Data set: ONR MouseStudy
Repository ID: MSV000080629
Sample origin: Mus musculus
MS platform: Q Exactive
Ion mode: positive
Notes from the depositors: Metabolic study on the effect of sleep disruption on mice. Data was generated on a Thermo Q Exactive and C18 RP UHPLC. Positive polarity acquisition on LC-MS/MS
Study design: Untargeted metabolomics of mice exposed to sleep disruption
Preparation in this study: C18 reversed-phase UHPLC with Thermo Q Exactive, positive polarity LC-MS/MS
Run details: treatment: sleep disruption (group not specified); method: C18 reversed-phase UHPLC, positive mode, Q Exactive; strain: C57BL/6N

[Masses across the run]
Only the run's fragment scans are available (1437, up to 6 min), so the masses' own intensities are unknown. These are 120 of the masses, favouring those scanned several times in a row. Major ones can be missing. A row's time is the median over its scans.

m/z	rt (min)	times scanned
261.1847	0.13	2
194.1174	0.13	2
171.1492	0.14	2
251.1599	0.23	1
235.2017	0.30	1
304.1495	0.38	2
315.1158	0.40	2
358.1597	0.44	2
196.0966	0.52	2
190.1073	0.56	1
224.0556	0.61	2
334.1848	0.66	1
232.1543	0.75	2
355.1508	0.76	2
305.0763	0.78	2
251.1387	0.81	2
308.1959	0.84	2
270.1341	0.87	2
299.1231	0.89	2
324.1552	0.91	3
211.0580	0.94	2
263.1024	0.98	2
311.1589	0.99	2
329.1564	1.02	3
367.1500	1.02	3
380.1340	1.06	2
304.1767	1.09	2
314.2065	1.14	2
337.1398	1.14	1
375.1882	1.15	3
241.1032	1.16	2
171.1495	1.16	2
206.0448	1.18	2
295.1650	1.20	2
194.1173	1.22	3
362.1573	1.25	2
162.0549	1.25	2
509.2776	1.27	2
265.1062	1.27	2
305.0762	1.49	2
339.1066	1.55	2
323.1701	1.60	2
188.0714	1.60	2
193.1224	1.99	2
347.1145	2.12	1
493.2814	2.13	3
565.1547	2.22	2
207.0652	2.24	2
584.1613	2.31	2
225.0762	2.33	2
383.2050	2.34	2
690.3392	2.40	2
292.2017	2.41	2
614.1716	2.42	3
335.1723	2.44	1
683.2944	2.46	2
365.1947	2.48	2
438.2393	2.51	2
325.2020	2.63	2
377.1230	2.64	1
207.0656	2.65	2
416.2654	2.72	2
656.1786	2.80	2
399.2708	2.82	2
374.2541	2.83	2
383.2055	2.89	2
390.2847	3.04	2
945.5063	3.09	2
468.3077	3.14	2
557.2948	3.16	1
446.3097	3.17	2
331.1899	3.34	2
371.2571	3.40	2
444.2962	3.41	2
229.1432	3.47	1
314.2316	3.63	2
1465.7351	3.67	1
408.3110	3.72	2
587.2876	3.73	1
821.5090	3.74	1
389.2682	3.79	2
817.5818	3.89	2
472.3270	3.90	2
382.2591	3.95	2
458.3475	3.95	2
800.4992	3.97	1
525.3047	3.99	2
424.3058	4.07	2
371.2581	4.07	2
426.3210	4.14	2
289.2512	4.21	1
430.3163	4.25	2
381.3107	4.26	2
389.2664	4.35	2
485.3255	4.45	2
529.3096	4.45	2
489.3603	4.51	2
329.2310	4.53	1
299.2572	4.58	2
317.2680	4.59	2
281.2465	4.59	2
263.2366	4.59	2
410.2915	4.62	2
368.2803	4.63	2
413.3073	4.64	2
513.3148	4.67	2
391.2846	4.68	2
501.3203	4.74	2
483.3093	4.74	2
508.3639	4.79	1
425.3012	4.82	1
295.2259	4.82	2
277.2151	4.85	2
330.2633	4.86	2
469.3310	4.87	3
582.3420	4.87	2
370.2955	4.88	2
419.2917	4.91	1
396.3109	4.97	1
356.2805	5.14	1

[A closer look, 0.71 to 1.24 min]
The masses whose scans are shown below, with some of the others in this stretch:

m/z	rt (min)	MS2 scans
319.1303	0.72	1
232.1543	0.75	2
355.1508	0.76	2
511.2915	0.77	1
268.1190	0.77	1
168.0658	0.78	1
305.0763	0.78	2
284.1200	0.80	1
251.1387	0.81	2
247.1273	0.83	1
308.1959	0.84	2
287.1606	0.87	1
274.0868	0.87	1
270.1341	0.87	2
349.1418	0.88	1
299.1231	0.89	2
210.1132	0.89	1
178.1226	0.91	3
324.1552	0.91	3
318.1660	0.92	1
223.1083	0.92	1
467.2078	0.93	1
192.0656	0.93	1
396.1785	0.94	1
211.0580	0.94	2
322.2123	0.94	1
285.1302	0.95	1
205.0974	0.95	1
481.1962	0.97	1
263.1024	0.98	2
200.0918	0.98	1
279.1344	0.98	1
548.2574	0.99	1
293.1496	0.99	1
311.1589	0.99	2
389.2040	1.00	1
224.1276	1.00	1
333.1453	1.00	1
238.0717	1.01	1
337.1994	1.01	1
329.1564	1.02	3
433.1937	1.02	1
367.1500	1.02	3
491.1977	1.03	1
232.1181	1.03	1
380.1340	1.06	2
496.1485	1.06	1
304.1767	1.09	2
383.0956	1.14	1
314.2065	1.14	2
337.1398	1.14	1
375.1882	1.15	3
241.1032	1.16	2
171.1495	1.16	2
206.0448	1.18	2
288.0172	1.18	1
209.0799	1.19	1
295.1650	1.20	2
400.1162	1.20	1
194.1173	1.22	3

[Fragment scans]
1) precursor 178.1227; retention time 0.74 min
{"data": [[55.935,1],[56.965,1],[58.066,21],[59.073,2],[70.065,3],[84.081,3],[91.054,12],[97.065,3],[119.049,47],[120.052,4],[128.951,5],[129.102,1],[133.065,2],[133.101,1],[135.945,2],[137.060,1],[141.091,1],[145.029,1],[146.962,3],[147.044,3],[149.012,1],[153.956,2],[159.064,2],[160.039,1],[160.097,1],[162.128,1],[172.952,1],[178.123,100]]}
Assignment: [M]+ of C11H16NO, probably trimethyl(phenacyl)azanium, C[N+](C)(C)CC(=O)c1ccccc1. Estimated probability 0.73.
Peak formulas, by exact mass:
  58.066: C3H8N+ dimethyliminium
  70.065: C4H8N+
  84.081: C5H10N+
  91.054: C7H7+
  97.065: C6H9O+
  119.049: C8H7O+ from *CC(=O)c1ccccc1
  133.065: C9H9O+
  178.123: C11H16NO+ (precursor)
Ranked candidates for C11H16NO [M]+:
  trimethyl(phenacyl)azanium, C[N+](C)(C)CC(=O)c1ccccc1: 0.73
  other: 0.27

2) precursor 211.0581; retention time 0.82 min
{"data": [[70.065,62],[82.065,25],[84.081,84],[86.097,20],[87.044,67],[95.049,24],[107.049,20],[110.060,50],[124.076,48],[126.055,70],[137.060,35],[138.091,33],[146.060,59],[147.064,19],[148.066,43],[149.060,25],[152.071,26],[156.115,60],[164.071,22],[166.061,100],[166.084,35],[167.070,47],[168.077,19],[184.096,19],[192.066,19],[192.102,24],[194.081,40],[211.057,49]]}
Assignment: Small ions: 95.049 C6H7O+, 87.044 C4H7O2+. No confident formula. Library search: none.

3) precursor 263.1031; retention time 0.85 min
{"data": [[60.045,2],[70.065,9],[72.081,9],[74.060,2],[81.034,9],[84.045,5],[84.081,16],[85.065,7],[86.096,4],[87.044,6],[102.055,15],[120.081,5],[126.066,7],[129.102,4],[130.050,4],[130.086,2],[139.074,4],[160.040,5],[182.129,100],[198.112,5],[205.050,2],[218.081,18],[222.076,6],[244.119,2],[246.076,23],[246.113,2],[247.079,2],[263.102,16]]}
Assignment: Tentative composition C13H15N2O4+. Another ion of the same compound would help confirm this.

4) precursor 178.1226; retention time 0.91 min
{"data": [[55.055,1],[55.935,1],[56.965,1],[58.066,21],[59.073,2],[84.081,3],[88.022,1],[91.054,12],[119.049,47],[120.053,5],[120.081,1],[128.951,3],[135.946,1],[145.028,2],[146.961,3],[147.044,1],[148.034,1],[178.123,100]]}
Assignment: The ion is C11H16NO+. Estimated probability 1.00.
Peak formulas, by exact mass:
  58.066: C3H8N+
  84.081: C5H10N+
  91.054: C7H7+
  119.049: C8H7O+
  178.123: C11H16NO+ (precursor)
Ranked candidates for C11H16NO [M]+:
  (2-formylphenyl)methyl-trimethylazanium, C[N+](C)(C)Cc1ccccc1C=O: 0.38
  (3-formylphenyl)methyl-trimethylazanium, C[N+](C)(C)Cc1cccc(C=O)c1: 0.18
  trimethyl(phenacyl)azanium, C[N+](C)(C)CC(=O)c1ccccc1: 0.08
  (4-formylphenyl)methyl-trimethylazanium, C[N+](C)(C)Cc1ccc(C=O)cc1: 0.05
  other: 0.31

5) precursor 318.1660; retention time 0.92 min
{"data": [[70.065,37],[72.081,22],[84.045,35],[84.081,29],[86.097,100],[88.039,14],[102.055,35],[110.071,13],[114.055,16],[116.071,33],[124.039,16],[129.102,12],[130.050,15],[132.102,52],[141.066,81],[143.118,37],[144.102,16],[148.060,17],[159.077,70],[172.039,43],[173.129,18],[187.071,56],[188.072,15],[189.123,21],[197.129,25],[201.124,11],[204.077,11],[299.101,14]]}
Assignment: Ion C13H24N3O6+, likely [M+H]+ of C13H23N3O6; structure open. Estimated probability 0.96.
Peak formulas, by exact mass:
  70.065: C4H8N+
  72.081: C4H10N+
  84.045: C4H6NO+
  84.081: C5H10N+
  86.097: C5H12N+
  88.039: C3H6NO2+
  102.055: C4H8NO2+
  110.071: C5H8N3+
  114.055: C5H8NO2+
  116.071: C5H10NO2+
  124.039: C6H6NO2+
  129.102: C6H13N2O+
  130.050: C5H8NO3+
  132.102: C6H14NO2+
  141.066: C6H9N2O2+
  143.118: C7H15N2O+
  144.102: C7H14NO2+
  148.060: C5H10NO4+
  159.077: C6H11N2O3+
  172.039: C10H6NO2+
  173.129: C8H17N2O2+
  187.071: C7H11N2O4+
  189.123: C8H17N2O3+
  197.129: C10H17N2O2+
  201.124: C9H17N2O3+
  204.077: C10H10N3O2+

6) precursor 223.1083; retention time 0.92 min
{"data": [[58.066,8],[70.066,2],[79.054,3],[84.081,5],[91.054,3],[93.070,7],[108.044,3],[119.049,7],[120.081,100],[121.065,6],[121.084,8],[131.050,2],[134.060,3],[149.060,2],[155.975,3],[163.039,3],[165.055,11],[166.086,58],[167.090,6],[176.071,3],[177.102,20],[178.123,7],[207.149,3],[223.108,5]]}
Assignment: [M+H]+, C11H14N2O3, c1cccc(CC(NC(=O)CN)C(=O)O)c1, Glycyl-L-phenylalanine [level 2]. Belongs to Organic acids and derivatives / Carboxylic acids and derivatives.
Peak formulas, by exact mass:
  58.066: C3H8N+
  70.066: C4H8N+
  79.054: C6H7+ from *c1ccccc1
  84.081: C5H10N+
  91.054: C7H7+ benzyl/tropylium
  93.070: C7H9+ from *Cc1ccccc1
  108.044: C6H6NO+
  119.049: C8H7O+
  120.081: C8H10N+ phenylalanine immonium
  121.065: C8H9O+
  131.050: C9H7O+
  134.060: C8H8NO+
  149.060: C9H9O2+ from *C(Cc1ccccc1)C(=O)O
  163.039: C9H7O3+
  165.055: C9H9O3+
  166.086: C9H12NO2+ from *NC(Cc1ccccc1)C(=O)O
  176.071: C10H10NO2+
  177.102: C10H13N2O+
  223.108: C11H15N2O3+ (precursor)

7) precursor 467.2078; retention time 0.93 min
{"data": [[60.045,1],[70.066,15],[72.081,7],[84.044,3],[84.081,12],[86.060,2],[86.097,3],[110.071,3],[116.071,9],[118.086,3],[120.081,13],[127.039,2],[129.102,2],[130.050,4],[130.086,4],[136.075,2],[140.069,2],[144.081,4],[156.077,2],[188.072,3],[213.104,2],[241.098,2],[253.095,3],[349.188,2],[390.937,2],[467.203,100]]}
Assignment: Small ions: 144.081 C10H10N+, 130.050 C5H8NO3+, 129.102 C6H13N2O+, 120.081 C8H10N+, 118.086 C5H12NO2+, 116.071 C5H10NO2+, 86.097 C5H12N+, 86.060 C4H8NO+, 84.081 C5H10N+, 84.044 C4H6NO+, 72.081 C4H10N+, 70.066 C4H8N+, 60.045 C2H6NO+. No confident formula. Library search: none.

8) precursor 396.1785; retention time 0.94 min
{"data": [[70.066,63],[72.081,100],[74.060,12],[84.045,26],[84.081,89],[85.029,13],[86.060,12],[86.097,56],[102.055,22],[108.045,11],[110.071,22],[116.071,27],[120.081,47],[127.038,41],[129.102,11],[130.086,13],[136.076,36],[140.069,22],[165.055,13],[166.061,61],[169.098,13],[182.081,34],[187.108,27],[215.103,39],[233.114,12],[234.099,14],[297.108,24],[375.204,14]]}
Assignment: Ion C18H26N3O7+, likely [M+H]+ of C18H25N3O7; structure open. Estimated probability 0.96.
Peak formulas, by exact mass:
  70.066: C4H8N+
  72.081: C4H10N+
  74.060: C3H8NO+
  84.045: C4H6NO+
  84.081: C5H10N+
  85.029: C4H5O2+
  86.060: C4H8NO+
  86.097: C5H12N+
  102.055: C4H8NO2+
  108.045: C6H6NO+
  110.071: C5H8N3+
  116.071: C5H10NO2+
  120.081: C8H10N+
  127.038: C6H7O3+
  129.102: C6H13N2O+
  130.086: C6H12NO2+
  136.076: C8H10NO+
  165.055: C9H9O3+
  166.061: C7H8N3O2+
  169.098: C8H13N2O2+
  182.081: C9H12NO3+
  187.108: C8H15N2O3+
  215.103: C9H15N2O4+
  233.114: C9H17N2O5+
  234.099: C12H14N2O3+•
  297.108: C13H17N2O6+
Ranked candidates for C18H25N3O7 [M+H]+:
  Val-Asp-Tyr, CC(C)C(N)C(=O)NC(CC(=O)O)C(=O)NC(Cc1ccc(O)cc1)C(=O)O: 0.26
  Asp-Val-Tyr, CC(C)C(NC(=O)C(N)CC(=O)O)C(=O)NC(Cc1ccc(O)cc1)C(=O)O: 0.04
  other: 0.70

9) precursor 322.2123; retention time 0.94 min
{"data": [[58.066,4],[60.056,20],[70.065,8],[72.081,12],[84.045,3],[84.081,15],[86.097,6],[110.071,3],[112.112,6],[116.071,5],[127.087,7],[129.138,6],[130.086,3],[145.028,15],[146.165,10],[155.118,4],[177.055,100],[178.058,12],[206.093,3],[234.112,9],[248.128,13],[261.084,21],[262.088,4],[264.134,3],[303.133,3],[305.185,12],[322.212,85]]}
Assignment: Ion C17H28N3O3+, likely [M+H]+ of C17H27N3O3; structure open. Estimated probability 0.99.
Peak formulas, by exact mass:
  70.065: C4H8N+
  72.081: C4H10N+
  84.081: C5H10N+
  86.097: C5H12N+
  112.112: C7H14N+
  116.071: C5H10NO2+
  127.087: C6H11N2O+
  129.138: C7H17N2+
  145.028: C9H5O2+
  146.165: C7H20N3+
  177.055: C10H9O3+
  234.112: C13H16NO3+
  248.128: C14H18NO3+
  305.185: C17H25N2O3+
  322.212: C17H28N3O3+ (precursor)

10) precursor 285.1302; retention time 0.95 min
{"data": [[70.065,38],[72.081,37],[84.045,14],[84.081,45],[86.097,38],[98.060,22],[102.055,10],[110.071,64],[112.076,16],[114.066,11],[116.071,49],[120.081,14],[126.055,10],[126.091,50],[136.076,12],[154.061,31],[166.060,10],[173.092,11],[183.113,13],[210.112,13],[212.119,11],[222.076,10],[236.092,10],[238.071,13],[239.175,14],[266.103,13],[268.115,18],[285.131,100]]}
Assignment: Small ions: 116.071 C5H10NO2+, 102.055 C4H8NO2+, 84.081 C5H10N+, 84.045 C4H6NO+, 72.081 C4H10N+, 70.065 C4H8N+. No confident formula. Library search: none.

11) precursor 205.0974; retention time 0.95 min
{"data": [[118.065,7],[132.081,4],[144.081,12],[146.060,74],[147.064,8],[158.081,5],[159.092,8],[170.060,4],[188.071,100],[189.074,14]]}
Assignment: Level 2: Tryptophan | C11H12N2O2 | [M+H]+ | NC(Cc1c[nH]c2ccccc12)C(=O)O Alternative with the same formula: O=C(O)CNCc1c[nH]c2ccccc12. (Organoheterocyclic compounds > Indoles and derivatives).
Peak formulas, by exact mass:
  118.065: C8H8N+
  132.081: C9H10N+
  144.081: C10H10N+
  146.060: C9H8NO+
  159.092: C10H11N2+
  170.060: C11H8NO+
  188.071: C11H10NO2+

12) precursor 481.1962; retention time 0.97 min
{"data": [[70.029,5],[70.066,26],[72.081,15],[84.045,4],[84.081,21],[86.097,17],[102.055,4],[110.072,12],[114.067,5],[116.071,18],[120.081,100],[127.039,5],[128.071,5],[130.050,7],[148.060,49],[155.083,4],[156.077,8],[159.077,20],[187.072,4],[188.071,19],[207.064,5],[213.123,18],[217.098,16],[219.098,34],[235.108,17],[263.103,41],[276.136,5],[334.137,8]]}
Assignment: Small ions: 130.050 C5H8NO3+, 120.081 C8H10N+, 116.071 C5H10NO2+, 86.097 C5H12N+, 84.081 C5H10N+, 72.081 C4H10N+, 70.066 C4H8N+. Ranked ion formulas (unconfirmed): C26H29N2O7+, score 0.30. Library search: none.

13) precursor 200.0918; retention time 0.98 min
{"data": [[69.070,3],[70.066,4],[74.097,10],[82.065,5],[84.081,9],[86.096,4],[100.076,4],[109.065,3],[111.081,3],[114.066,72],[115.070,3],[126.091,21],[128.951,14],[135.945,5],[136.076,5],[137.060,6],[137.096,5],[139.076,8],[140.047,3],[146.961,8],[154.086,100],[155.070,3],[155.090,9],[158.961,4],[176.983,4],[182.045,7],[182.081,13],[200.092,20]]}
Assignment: The ion is C9H14NO4+. Estimated probability 1.00.
Peak formulas, by exact mass:
  82.065: C5H8N+
  84.081: C5H10N+
  126.091: C7H12NO+
  136.076: C8H10NO+
  137.060: C8H9O2+
  139.076: C8H11O2+
  154.086: C8H12NO2+
  182.081: C9H12NO3+
  200.092: C9H14NO4+ (precursor)
Ranked candidates for C9H13NO4 [M+H]+:
  1-(2-oxopropanoyl)piperidine-2-carboxylic acid, CC(=O)C(=O)N1CCCCC1C(=O)O: 0.14
  other: 0.86

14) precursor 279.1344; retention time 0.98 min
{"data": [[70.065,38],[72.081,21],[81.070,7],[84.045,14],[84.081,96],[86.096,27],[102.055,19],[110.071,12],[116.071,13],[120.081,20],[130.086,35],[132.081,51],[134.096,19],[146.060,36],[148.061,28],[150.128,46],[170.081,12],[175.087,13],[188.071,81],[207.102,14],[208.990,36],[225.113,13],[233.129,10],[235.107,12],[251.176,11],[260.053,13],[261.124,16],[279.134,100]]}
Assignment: Tentative composition C14H19N2O4+. A better scan would help confirm this. Estimated probability 0.63.
Peak formulas, by exact mass:
  70.065: C4H8N+
  72.081: C4H10N+
  81.070: C6H9+
  84.045: C4H6NO+
  84.081: C5H10N+
  86.096: C5H12N+
  102.055: C4H8NO2+
  116.071: C5H10NO2+
  120.081: C8H10N+
  130.086: C6H12NO2+
  132.081: C9H10N+
  134.096: C9H12N+
  146.060: C9H8NO+
  148.061: C5H10NO4+
  150.128: C10H16N+
  170.081: C8H12NO3+
  175.087: C10H11N2O+
  188.071: C11H10NO2+
  207.102: C12H15O3+
  225.113: C12H17O4+
  233.129: C13H17N2O2+
  235.107: C12H15N2O3+
  261.124: C14H17N2O3+
  279.134: C14H19N2O4+ (precursor)
Ranked candidates for C14H18N2O4 [M+H]+:
  NC(Cc1ccccc1)C(=O)N1CC(O)CC1C(=O)O: 0.21
  other: 0.79

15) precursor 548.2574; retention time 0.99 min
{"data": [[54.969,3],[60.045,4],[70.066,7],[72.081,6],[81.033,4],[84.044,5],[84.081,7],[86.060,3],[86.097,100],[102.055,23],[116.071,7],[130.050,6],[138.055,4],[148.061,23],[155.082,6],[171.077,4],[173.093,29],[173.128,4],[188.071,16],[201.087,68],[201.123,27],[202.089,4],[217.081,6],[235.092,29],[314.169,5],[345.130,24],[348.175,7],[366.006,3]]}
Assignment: Ion C22H38N5O11+, likely [M+H]+ of C22H37N5O11; structure open. Estimated probability 0.98. Likely class: Polypeptides.
Peak formulas, by exact mass:
  60.045: C2H6NO+
  70.066: C4H8N+
  72.081: C4H10N+
  84.044: C4H6NO+
  84.081: C5H10N+
  86.097: C5H12N+
  102.055: C4H8NO2+
  116.071: C5H10NO2+
  130.050: C5H8NO3+
  138.055: C7H8NO2+
  155.082: C7H11N2O2+
  171.077: C7H11N2O3+
  173.093: C7H13N2O3+
  173.128: C8H17N2O2+
  188.071: C11H10NO2+
  201.087: C8H13N2O4+
  201.123: C9H17N2O3+
  217.081: C8H13N2O5+
  235.092: C8H15N2O6+
  345.130: C14H21N2O8+
  348.175: C14H26N3O7+

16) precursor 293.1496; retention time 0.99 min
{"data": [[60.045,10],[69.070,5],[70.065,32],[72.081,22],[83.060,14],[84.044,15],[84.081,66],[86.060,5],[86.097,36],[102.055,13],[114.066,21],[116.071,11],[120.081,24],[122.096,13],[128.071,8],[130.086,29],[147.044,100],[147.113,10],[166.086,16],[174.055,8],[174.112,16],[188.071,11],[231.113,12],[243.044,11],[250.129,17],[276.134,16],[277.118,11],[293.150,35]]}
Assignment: Ion C15H21N2O4+, likely [M+H]+ of C15H20N2O4; structure open. Estimated probability 0.72.
Peak formulas, by exact mass:
  60.045: C2H6NO+
  69.070: C5H9+
  70.065: C4H8N+
  72.081: C4H10N+
  83.060: C4H7N2+
  84.044: C4H6NO+
  84.081: C5H10N+
  86.060: C4H8NO+
  86.097: C5H12N+
  102.055: C4H8NO2+
  116.071: C5H10NO2+
  120.081: C8H10N+
  122.096: C8H12N+
  128.071: C6H10NO2+
  130.086: C6H12NO2+
  147.044: C9H7O2+
  147.113: C6H15N2O2+
  166.086: C9H12NO2+
  174.055: C10H8NO2+
  174.112: C8H16NO3+
  188.071: C11H10NO2+
  231.113: C13H15N2O2+
  277.118: C14H17N2O4+
  293.150: C15H21N2O4+ (precursor)

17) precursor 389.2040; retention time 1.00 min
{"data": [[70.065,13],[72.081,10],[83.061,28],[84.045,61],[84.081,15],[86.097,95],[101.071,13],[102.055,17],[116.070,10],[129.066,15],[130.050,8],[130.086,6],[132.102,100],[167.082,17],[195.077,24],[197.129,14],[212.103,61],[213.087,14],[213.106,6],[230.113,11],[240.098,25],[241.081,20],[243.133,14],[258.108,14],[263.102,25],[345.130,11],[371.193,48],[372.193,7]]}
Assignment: Ion C16H29N4O7+, likely [M+H]+ of C16H28N4O7; structure open. Estimated probability 0.98. Likely class: Carboxylic acids and derivatives.
Peak formulas, by exact mass:
  70.065: C4H8N+
  72.081: C4H10N+
  83.061: C4H7N2+
  84.045: C4H6NO+
  84.081: C5H10N+
  86.097: C5H12N+
  101.071: C4H9N2O+
  102.055: C4H8NO2+
  116.070: C5H10NO2+
  129.066: C5H9N2O2+
  130.050: C5H8NO3+
  130.086: C6H12NO2+
  132.102: C6H14NO2+
  167.082: C8H11N2O2+
  195.077: C9H11N2O3+
  197.129: C10H17N2O2+
  212.103: C9H14N3O3+
  213.087: C9H13N2O4+
  230.113: C9H16N3O4+
  240.098: C10H14N3O4+
  241.081: C10H13N2O5+
  243.133: C11H19N2O4+
  258.108: C10H16N3O5+
  263.102: C13H15N2O4+
  371.193: C16H27N4O6+
Ranked candidates for C16H28N4O7 [M+H]+:
  Gln-Glu-Leu, CC(C)CC(NC(=O)C(CCC(=O)O)NC(=O)C(N)CCC(N)=O)C(=O)O: 0.34
  Gln-Glu-Ile, CCC(C)C(NC(=O)C(CCC(=O)O)NC(=O)C(N)CCC(N)=O)C(=O)O: 0.09
  Glu-Gln-Leu, CC(C)CC(NC(=O)C(CCC(N)=O)NC(=O)C(N)CCC(=O)O)C(=O)O: 0.08
  other: 0.49

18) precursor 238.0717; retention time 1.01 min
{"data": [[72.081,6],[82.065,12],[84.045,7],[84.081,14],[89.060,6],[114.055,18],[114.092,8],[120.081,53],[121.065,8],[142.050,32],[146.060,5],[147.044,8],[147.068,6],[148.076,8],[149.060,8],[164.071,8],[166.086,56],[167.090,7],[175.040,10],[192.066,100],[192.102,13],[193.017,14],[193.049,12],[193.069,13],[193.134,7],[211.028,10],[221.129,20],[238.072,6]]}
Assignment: [M+H]+ of C11H11NO5; best candidate, uncertain: N-(carboxycarbonyl)-phenylalanine, O=C(O)C(=O)NC(Cc1ccccc1)C(=O)O. Estimated probability 0.59. Likely class: Carboxylic acids and derivatives.
Peak formulas, by exact mass:
  82.065: C5H8N+
  84.045: C4H6NO+
  114.055: C5H8NO2+
  120.081: C8H10N+
  121.065: C8H9O+
  142.050: C6H8NO3+
  146.060: C9H8NO+
  147.044: C9H7O2+
  148.076: C9H10NO+
  149.060: C9H9O2+
  164.071: C9H10NO2+
  166.086: C9H12NO2+
  175.040: C10H7O3+
  192.066: C10H10NO3+
  193.049: C10H9O4+
  238.072: C11H12NO5+ (precursor)
Ranked candidates for C11H11NO5 [M+H]+:
  N-(carboxycarbonyl)-phenylalanine, O=C(O)C(=O)NC(Cc1ccccc1)C(=O)O: 0.59
  other: 0.41

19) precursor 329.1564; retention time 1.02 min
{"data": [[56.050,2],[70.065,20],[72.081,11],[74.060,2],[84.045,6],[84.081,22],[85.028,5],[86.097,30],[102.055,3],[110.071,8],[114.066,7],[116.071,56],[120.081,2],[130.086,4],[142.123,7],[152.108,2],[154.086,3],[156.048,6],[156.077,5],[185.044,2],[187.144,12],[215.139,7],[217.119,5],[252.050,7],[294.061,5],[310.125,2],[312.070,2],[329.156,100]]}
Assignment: Small ions: 116.071 C5H10NO2+, 114.066 C4H8N3O+, 110.071 C5H8N3+, 86.097 C5H12N+, 85.028 C4H5O2+, 84.081 C5H10N+, 84.045 C4H6NO+, 72.081 C4H10N+, 70.065 C4H8N+. Ranked ion formulas (unconfirmed): C12H21N6O5+, score 0.36. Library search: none.

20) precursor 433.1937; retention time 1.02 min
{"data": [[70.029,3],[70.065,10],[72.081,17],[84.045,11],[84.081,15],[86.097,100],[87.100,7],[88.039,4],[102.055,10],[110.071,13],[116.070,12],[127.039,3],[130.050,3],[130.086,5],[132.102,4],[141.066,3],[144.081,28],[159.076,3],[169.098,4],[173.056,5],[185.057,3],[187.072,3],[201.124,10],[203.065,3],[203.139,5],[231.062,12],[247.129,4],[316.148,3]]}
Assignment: Tentative composition C17H29N4O9+. Estimated probability 0.54.
Peak formulas, by exact mass:
  70.065: C4H8N+
  72.081: C4H10N+
  84.045: C4H6NO+
  84.081: C5H10N+
  86.097: C5H12N+
  102.055: C4H8NO2+
  110.071: C5H8N3+
  116.070: C5H10NO2+
  130.086: C6H12NO2+
  144.081: C10H10N+
  173.056: C6H9N2O4+
  201.124: C9H17N2O3+
  203.139: C9H19N2O3+
  231.062: C8H11N2O6+
  247.129: C10H19N2O5+

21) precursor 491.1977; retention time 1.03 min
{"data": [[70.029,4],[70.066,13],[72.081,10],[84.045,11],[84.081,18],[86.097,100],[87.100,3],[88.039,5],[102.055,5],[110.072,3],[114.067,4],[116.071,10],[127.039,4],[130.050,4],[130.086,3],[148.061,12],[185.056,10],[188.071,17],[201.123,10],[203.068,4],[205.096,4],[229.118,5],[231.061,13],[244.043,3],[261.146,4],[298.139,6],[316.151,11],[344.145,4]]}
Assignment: Ion C19H31N4O11+, likely [M+H]+ of C19H30N4O11; structure open. Estimated probability 0.81.
Peak formulas, by exact mass:
  70.029: C3H4NO+
  70.066: C4H8N+
  72.081: C4H10N+
  84.045: C4H6NO+
  84.081: C5H10N+
  86.097: C5H12N+
  88.039: C3H6NO2+
  102.055: C4H8NO2+
  116.071: C5H10NO2+
  130.050: C5H8NO3+
  148.061: C5H10NO4+
  185.056: C7H9N2O4+
  188.071: C11H10NO2+
  201.123: C9H17N2O3+
  205.096: C11H13N2O2+
  229.118: C10H17N2O4+
  231.061: C8H11N2O6+
  298.139: C13H20N3O5+
  316.151: C13H22N3O6+
  344.145: C14H22N3O7+
Ranked candidates for C19H30N4O11 [M+H]+:
  CC(C)CC(NC(=O)C(CC(=O)O)NC(=O)C(N)CC(=O)O)C(=O)NC(CCC(=O)O)C(=O)O (in silico): 0.07
  Asp-Leu-Glu-Asp, CC(C)CC(NC(=O)C(N)CC(=O)O)C(=O)NC(CCC(=O)O)C(=O)NC(CC(=O)O)C(=O)O: 0.03
  other: 0.90

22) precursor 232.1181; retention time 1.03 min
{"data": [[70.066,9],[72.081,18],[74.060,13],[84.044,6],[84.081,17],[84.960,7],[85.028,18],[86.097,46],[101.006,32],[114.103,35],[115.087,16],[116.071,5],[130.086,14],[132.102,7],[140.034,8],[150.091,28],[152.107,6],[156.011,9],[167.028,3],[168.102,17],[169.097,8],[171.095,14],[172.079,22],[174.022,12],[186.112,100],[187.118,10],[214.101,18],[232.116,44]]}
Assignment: Ion C10H18NO5+, likely [M+H]+ of C10H17NO5; structure open. Estimated probability 0.84. Likely class: Carboxylic acids and derivatives.
Peak formulas, by exact mass:
  70.066: C4H8N+
  72.081: C4H10N+
  74.060: C3H8NO+
  84.044: C4H6NO+
  84.081: C5H10N+
  85.028: C4H5O2+
  86.097: C5H12N+
  116.071: C5H10NO2+
  130.086: C6H12NO2+
  132.102: C6H14NO2+
  150.091: C9H12NO+
  152.107: C9H14NO+
  168.102: C9H14NO2+
  186.112: C9H16NO3+
  232.116: C10H18NO5+ (precursor)

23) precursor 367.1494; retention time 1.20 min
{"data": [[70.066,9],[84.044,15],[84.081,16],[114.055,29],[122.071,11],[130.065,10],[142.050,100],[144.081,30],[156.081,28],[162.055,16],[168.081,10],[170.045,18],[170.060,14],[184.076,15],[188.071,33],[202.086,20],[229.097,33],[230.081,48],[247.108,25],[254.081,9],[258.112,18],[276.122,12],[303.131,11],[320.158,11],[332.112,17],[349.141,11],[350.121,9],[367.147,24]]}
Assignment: Ion C17H23N2O7+, likely [M+H]+ of C17H22N2O7; structure open. Estimated probability 0.70.
Peak formulas, by exact mass:
  70.066: C4H8N+
  84.044: C4H6NO+
  84.081: C5H10N+
  114.055: C5H8NO2+
  130.065: C9H8N+
  142.050: C6H8NO3+
  144.081: C10H10N+
  156.081: C11H10N+
  162.055: C9H8NO2+
  168.081: C12H10N+
  170.045: C7H8NO4+
  170.060: C11H8NO+
  184.076: C12H10NO+
  188.071: C11H10NO2+
  202.086: C12H12NO2+
  229.097: C13H13N2O2+
  230.081: C13H12NO3+
  247.108: C13H15N2O3+
  254.081: C15H12NO3+
  258.112: C15H16NO3+
  276.122: C15H18NO4+
  303.131: C13H21NO7+•
  332.112: C17H18NO6+
  349.141: C17H21N2O6+
  367.147: C17H23N2O7+ (precursor)

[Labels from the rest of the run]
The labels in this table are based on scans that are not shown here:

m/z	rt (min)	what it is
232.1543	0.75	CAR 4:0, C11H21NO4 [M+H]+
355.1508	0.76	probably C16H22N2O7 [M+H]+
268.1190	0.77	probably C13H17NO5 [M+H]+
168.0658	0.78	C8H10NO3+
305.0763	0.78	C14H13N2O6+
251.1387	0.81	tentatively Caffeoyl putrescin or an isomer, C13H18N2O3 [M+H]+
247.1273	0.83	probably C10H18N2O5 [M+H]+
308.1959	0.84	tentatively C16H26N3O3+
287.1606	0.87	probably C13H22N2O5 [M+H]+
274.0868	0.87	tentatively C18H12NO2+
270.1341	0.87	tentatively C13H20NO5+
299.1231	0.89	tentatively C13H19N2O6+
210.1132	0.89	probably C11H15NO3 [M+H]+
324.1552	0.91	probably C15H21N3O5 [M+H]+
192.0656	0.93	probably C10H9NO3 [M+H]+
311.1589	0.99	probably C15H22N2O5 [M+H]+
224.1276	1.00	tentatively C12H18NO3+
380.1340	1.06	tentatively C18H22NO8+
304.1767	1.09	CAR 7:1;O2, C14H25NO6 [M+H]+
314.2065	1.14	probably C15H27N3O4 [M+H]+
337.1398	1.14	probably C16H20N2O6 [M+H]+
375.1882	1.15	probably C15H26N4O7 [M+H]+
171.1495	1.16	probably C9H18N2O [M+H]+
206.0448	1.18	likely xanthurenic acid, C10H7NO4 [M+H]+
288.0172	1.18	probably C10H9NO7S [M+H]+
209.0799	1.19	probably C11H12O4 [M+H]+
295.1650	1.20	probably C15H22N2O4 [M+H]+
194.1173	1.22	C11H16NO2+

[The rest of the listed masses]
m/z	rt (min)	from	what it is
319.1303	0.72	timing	probably [M+H-2H2O]+ of the molecule that gives 355.1508 (C16H22N2O7)
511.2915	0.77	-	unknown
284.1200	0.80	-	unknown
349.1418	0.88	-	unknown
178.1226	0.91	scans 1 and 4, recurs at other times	likely trimethyl(phenacyl)azanium, C11H16NO [M]+ (perhaps background, or a peak's tail)
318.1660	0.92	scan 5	probably C13H23N3O6 [M+H]+
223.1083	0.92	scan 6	putatively Glycyl-L-phenylalanine, C11H14N2O3 [M+H]+
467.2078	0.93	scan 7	unknown
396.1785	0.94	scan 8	probably C18H25N3O7 [M+H]+
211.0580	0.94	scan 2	unknown
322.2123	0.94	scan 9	probably C17H27N3O3 [M+H]+
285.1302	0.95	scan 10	unknown
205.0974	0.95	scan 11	putatively Tryptophan or an isomer, C11H12N2O2 [M+H]+
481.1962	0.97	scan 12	unknown
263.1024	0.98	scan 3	tentatively C13H15N2O4+
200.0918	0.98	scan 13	C9H14NO4+
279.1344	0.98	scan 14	tentatively C14H19N2O4+
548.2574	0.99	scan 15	probably C22H37N5O11 [M+H]+
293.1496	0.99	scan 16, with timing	probably [M+H-H2O]+ of the molecule that gives 311.1589 (C15H22N2O5)
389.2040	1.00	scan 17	probably C16H28N4O7 [M+H]+
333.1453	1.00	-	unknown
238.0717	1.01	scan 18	tentatively N-(carboxycarbonyl)-phenylalanine, C11H11NO5 [M+H]+
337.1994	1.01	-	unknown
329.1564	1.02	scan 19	unknown
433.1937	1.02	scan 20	tentatively C17H29N4O9+
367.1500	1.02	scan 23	probably C17H22N2O7 [M+H]+
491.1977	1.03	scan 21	probably C19H30N4O11 [M+H]+
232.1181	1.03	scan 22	probably C10H17NO5 [M+H]+
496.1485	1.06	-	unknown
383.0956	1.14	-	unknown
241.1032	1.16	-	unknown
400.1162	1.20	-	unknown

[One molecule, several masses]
- At 0.76 min, 2 masses probably come from one molecule, C16H22N2O7: 355.1508 [M+H]+ and 319.1303 [M+H-2H2O]+.
- At 0.99 min, 2 masses probably come from one molecule, C15H22N2O5: 311.1589 [M+H]+ and 293.1496 [M+H-H2O]+.